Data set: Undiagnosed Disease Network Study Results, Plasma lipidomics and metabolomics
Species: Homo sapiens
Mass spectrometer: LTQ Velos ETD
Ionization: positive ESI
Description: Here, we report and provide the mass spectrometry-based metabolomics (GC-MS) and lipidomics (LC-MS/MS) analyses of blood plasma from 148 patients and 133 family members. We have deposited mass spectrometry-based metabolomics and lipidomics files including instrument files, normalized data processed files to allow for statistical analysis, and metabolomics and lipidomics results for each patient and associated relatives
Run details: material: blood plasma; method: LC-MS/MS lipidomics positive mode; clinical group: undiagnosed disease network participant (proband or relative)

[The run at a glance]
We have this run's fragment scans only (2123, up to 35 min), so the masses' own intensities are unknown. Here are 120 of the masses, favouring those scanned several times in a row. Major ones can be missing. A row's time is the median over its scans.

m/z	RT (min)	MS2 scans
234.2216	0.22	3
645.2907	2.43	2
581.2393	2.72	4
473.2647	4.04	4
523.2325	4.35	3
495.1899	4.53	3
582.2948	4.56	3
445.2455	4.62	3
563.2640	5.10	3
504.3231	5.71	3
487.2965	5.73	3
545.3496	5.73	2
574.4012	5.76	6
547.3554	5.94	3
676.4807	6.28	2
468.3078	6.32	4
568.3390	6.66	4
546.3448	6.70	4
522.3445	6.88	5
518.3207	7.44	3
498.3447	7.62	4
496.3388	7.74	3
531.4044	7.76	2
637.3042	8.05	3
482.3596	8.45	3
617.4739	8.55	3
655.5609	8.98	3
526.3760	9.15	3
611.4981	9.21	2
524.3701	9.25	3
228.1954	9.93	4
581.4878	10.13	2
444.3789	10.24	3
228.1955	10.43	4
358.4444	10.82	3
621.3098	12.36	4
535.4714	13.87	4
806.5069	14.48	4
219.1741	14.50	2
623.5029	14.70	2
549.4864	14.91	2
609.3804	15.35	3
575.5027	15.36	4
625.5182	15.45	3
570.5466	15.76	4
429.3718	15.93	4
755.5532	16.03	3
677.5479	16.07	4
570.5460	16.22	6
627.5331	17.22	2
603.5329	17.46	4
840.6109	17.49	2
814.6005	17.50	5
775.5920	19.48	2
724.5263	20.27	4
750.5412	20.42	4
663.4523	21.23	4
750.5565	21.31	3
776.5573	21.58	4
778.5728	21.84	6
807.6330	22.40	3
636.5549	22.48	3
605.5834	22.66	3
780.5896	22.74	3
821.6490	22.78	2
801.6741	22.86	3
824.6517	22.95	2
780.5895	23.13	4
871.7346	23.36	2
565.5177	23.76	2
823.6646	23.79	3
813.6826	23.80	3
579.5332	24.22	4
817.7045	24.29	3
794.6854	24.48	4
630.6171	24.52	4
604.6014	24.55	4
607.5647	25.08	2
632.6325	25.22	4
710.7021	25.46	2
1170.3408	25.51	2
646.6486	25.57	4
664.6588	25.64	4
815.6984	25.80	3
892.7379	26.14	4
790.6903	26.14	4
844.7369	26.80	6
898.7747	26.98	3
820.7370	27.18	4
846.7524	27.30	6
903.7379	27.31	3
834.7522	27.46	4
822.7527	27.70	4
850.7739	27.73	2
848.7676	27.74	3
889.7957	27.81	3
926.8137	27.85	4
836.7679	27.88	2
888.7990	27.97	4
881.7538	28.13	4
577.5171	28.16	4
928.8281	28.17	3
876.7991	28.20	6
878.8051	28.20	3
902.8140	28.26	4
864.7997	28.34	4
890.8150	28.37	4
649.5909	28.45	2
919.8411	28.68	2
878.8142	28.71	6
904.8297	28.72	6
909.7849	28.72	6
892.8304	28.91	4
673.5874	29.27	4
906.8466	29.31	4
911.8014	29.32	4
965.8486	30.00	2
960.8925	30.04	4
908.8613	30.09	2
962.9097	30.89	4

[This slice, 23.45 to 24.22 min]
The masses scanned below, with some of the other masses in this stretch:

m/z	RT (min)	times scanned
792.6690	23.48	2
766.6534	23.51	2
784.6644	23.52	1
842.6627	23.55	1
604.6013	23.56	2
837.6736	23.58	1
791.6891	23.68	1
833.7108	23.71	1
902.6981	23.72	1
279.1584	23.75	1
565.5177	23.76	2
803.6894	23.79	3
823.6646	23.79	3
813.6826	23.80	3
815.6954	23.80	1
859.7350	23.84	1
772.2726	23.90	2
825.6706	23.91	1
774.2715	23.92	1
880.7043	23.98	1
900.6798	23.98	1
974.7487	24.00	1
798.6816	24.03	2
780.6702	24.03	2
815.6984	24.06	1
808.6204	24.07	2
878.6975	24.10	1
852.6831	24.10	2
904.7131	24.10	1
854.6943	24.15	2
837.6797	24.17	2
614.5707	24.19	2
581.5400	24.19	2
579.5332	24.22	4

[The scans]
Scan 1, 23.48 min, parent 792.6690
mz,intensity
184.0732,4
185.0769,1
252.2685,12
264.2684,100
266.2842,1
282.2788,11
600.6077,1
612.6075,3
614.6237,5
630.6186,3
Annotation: Probably HexCer 42:2;O2, C48H91NO8, as [M+H-H2O]+. Confidence 0.82.
Peak formulas, by exact mass:
252.2685 = C17H34N+
264.2684 = C18H34N+
282.2788 = C18H36NO+
614.6237 = C42H80NO+

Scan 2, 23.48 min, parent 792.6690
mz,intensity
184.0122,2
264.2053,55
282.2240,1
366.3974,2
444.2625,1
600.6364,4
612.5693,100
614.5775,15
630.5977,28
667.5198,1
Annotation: Probably HexCer 42:2;O2, C48H91NO8, as [M+H-H2O]+. A better scan would help confirm this. Confidence 0.76.
Peak formulas, by exact mass:
612.5693 = C41H74NO2+
614.5775 = C45H74+•
630.5977 = C45H76N+

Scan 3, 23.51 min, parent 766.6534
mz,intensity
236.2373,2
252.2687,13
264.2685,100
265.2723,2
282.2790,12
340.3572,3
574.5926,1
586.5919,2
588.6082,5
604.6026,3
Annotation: Ion formula C46H88NO7+; adduct and structure open. Confidence 1.00. Likely class: Sphingolipids.
Peak formulas, by exact mass:
252.2687 = C17H34N+
264.2685 = C18H34N+
282.2790 = C18H36NO+
588.6082 = C40H78NO+

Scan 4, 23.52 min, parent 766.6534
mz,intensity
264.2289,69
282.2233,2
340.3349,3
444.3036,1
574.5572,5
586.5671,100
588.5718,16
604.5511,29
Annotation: Probably HexCer 40:1;O2, C46H89NO8, as [M+H-H2O]+. A better scan would help confirm this. Confidence 0.79.
Peak formulas, by exact mass:
574.5572 = C38H72NO2+
586.5671 = C40H74O2+•
604.5511 = C35H74NO6+

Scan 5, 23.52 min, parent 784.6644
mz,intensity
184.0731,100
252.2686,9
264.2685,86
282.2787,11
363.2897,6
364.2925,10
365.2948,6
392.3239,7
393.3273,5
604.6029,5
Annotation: The fragments point to hexosylceramide: HexCer 18:1;O2/22:0, C46H89NO8, [M+H]+.
Peak formulas, by exact mass:
252.2686 = C17H34N+
264.2685 = C18H34N+
282.2787 = C18H36NO+
363.2897 = C23H39O3+
604.6029 = C40H78NO2+

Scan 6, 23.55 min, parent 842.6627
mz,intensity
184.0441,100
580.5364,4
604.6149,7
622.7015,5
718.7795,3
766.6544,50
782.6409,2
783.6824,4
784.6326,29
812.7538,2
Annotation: Ion formula probably C48H93NO8P+. A better scan would help confirm this.

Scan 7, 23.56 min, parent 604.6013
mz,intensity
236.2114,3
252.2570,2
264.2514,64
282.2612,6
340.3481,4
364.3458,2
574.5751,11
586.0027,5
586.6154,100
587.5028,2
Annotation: Ion formula probably C40H78NO2+. A better scan would help confirm this. Much of the strong signal is not assigned to this ion.

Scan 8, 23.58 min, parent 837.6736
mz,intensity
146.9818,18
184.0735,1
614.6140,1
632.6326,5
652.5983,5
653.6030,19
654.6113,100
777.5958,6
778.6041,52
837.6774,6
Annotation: Ion formula probably C47H93N2NaO6P+. What was isolated is the M+2 isotope of that ion. Confidence 0.53.

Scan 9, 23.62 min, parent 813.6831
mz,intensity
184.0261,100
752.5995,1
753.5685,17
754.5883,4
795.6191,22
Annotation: Ion formula probably C47H94N2O6P+. A better scan would help confirm this.

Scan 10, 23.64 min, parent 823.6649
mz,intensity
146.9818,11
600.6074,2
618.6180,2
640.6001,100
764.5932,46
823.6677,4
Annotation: Likely formula C46H93N2O6P ([M+Na]+, ion C46H93N2NaO6P+). Confidence 0.92. Likely class: Sphingolipids.
Peak formulas, by exact mass:
146.9818 = C2H5NaO4P+
764.5932 = C43H84NNaO6P+
823.6677 = precursor

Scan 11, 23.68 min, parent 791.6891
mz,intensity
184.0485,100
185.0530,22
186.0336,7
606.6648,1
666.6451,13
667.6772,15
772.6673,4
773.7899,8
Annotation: Ion formula probably C45H94N2O6P+. What was isolated is the M+2 isotope of that ion.

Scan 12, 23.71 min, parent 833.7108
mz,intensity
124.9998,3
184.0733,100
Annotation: Likely formula C47H97N2O7P ([M+H]+, ion C47H98N2O7P+). A better scan would help confirm this. Confidence 0.82.
Peak formulas, by exact mass:
184.0733 = C5H15NO4P+

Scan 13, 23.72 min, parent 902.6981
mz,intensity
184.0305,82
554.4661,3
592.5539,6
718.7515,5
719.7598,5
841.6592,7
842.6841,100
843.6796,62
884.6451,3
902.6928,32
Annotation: Ion formula probably C54H97NO7P+. A better scan would help confirm this.

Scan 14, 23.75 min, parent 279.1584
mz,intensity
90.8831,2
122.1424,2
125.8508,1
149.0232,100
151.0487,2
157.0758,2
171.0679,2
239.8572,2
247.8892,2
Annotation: Likely formula C16H22O4 ([M+H]+, ion C16H23O4+). Confidence 0.87. Likely class: Benzene and substituted derivatives.
Chance of each structure for C16H22O4 [M+H]+:
Diisobutyl phthalate, CC(C)COC(=O)c1ccccc1C(=O)OCC(C)C, p=29%
Dibutyl phthalate, CCCCOC(=O)c1ccccc1C(=O)OCCCC, p=8%
Octyl hydrogen phthalate, CCCCCCCCOC(=O)c1ccccc1C(=O)O, p=6%
MEHP, CCCCC(CC)COC(=O)c1ccccc1C(=O)O, p=6%
none of these, p=51%
Peak formulas, by exact mass:
149.0232 = C8H5O3+

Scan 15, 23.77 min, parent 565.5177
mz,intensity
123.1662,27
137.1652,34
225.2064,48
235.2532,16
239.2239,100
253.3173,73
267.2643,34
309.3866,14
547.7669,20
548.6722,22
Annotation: Ion formula probably C36H69O4+.

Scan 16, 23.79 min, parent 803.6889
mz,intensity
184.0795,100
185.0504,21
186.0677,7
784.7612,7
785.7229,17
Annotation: Ion formula probably C46H94N2O6P+. What was isolated is the M+2 isotope of that ion.

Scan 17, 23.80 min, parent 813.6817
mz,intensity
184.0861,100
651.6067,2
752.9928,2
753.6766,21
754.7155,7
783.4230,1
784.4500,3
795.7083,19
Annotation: Likely formula C47H93N2O6P ([M+H]+, ion C47H94N2O6P+). A better scan would help confirm this. Confidence 0.76.

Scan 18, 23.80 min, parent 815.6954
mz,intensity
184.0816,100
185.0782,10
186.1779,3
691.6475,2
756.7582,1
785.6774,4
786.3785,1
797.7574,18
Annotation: Ion formula probably C47H96N2O6P+. A better scan would help confirm this.

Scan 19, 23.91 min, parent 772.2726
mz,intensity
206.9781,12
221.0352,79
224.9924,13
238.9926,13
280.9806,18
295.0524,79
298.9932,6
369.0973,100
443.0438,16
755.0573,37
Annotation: Reads as siloxane background ion. A better scan would help confirm this. Confidence 0.93.

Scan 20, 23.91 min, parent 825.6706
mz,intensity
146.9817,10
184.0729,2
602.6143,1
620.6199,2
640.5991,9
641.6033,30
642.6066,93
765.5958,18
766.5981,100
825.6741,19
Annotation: Probably SM 41:1;O2, C46H93N2O6P, as [M+Na]+. What was isolated is the M+2 isotope of that ion. Confidence 0.76.

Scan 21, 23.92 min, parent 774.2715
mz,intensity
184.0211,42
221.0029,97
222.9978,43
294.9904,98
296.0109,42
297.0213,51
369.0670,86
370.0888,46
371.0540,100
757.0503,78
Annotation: Reads as siloxane background ion. A better scan would help confirm this. Confidence 0.93.

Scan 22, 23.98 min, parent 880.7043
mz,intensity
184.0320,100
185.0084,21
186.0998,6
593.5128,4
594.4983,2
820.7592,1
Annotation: Ion formula probably C52H97NO7P+. What was isolated is the M+2 isotope of that ion.

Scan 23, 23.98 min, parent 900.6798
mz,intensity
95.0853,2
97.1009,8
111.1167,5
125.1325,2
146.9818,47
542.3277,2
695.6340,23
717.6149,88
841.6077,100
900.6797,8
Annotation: Likely formula C52H96NO7P ([M+Na]+, ion C52H96NNaO7P+). Confidence 0.96. Likely class: Glycerophospholipids.
Peak formulas, by exact mass:
97.1009 = C7H13+
111.1167 = C8H15+
146.9818 = C2H5NaO4P+
695.6340 = C47H83O3+
841.6077 = C49H87NaO7P+
900.6797 = precursor

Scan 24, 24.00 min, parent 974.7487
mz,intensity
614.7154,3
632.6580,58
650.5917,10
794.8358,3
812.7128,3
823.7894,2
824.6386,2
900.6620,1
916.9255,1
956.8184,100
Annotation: Ion formula probably C54H104NO13+. A better scan would help confirm this. Much of the strong signal is not assigned to this ion.

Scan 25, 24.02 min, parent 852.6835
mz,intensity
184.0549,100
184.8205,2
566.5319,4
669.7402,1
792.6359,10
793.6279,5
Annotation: Ion formula probably C50H95NO7P+. A better scan would help confirm this. Much of the strong signal is not assigned to this ion.

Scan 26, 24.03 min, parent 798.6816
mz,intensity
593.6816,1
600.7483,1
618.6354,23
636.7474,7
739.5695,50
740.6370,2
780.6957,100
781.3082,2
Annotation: Ion formula probably C47H92NO8+. A better scan would help confirm this. Much of the strong signal is not assigned to this ion.

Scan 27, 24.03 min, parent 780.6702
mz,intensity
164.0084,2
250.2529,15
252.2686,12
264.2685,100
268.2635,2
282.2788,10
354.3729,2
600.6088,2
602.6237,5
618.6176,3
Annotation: Likely formula C47H91NO8 ([M+H-H2O]+, ion C47H90NO7+). Confidence 0.99.
Peak formulas, by exact mass:
250.2529 = C17H32N+
252.2686 = C17H34N+
264.2685 = C18H34N+
282.2788 = C18H36NO+
602.6237 = C41H80NO+

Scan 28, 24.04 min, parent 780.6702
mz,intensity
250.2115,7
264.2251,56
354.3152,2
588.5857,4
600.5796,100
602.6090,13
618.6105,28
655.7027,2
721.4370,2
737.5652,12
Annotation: Ion formula C47H90NO7+; adduct and structure open. A better scan would help confirm this.

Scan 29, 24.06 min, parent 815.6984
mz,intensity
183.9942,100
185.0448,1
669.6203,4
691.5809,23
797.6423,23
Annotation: Ion formula C47H96N2O6P+; adduct and structure open.

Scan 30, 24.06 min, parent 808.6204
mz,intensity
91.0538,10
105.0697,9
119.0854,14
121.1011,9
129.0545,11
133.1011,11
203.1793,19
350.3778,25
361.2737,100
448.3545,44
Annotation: Ion formula C47H87NO7P+; adduct and structure open. Confidence 0.99.
Peak formulas, by exact mass:
91.0538 = C7H7+
105.0697 = C8H9+
119.0854 = C9H11+
121.1011 = C9H13+
129.0545 = C6H9O3+
133.1011 = C10H13+
203.1793 = C15H23+
350.3778 = C24H48N+
361.2737 = C23H37O3+
448.3545 = C24H51NO4P+

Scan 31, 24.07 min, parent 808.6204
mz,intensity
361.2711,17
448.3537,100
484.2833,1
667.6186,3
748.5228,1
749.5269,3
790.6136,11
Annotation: Ion formula C47H87NO7P+; adduct and structure open. Confidence 0.97. Likely class: Glycerophospholipids. A better scan would help confirm this.
Peak formulas, by exact mass:
448.3537 = C24H51NO4P+

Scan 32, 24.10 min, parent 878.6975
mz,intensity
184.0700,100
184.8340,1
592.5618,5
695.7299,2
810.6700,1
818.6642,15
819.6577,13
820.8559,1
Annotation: Ion formula probably C52H97NO7P+.

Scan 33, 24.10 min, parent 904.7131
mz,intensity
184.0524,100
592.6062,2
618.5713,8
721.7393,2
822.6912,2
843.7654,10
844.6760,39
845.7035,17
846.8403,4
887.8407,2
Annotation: Probably PC O-46:6, C54H98NO7P, as [M+H]+. A better scan would help confirm this. Confidence 0.75.
Peak formulas, by exact mass:
845.7035 = C52H96NO5P+•

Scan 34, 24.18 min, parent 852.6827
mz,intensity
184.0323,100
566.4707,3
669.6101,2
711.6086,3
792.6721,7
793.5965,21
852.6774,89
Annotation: Ion formula C50H95NO7P+; adduct and structure open. A better scan would help confirm this.

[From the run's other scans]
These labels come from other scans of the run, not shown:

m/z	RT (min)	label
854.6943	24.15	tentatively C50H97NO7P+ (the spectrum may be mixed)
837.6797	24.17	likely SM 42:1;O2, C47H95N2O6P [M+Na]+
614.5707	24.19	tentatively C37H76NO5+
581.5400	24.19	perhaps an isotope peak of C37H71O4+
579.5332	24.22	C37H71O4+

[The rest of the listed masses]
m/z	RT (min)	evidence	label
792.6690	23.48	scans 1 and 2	likely HexCer 42:2;O2, C48H91NO8 [M+H-H2O]+
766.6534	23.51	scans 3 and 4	likely HexCer 40:1;O2, C46H89NO8 [M+H-H2O]+
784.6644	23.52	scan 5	HexCer 18:1;O2/22:0, C46H89NO8 [M+H]+
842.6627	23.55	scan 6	tentatively C48H93NO8P+
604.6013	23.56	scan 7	tentatively C40H78NO2+ (the spectrum may be mixed)
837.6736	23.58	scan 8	perhaps an isotope peak of C47H93N2NaO6P+
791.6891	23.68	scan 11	perhaps an isotope peak of C45H94N2O6P+
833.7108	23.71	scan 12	probably C47H97N2O7P [M+H]+
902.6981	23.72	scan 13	tentatively C54H97NO7P+
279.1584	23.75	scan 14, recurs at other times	probably C16H22O4 [M+H]+ (perhaps background, or a peak's tail)
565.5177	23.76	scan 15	tentatively C36H69O4+
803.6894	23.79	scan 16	perhaps an isotope peak of C46H94N2O6P+
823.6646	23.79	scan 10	probably C46H93N2O6P [M+Na]+
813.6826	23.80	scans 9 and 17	probably C47H93N2O6P [M+H]+
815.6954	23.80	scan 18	tentatively C47H96N2O6P+
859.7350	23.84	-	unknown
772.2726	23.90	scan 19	probably a siloxane background ion
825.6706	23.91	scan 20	perhaps an isotope peak of C46H93N2NaO6P+
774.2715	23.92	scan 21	probably a siloxane background ion
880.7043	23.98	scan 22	perhaps an isotope peak of C52H97NO7P+
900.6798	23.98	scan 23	probably C52H96NO7P [M+Na]+
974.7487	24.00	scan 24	tentatively C54H104NO13+ (the spectrum may be mixed)
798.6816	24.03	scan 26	tentatively C47H92NO8+ (the spectrum may be mixed)
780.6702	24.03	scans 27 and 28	probably C47H91NO8 [M+H-H2O]+
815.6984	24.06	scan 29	probably C47H96N2O6P+
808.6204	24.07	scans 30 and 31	C47H87NO7P+
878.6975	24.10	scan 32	tentatively C52H97NO7P+
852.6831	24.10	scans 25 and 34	tentatively C50H95NO7P+ (the spectrum may be mixed)
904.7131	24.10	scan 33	likely PC O-46:6, C54H98NO7P [M+H]+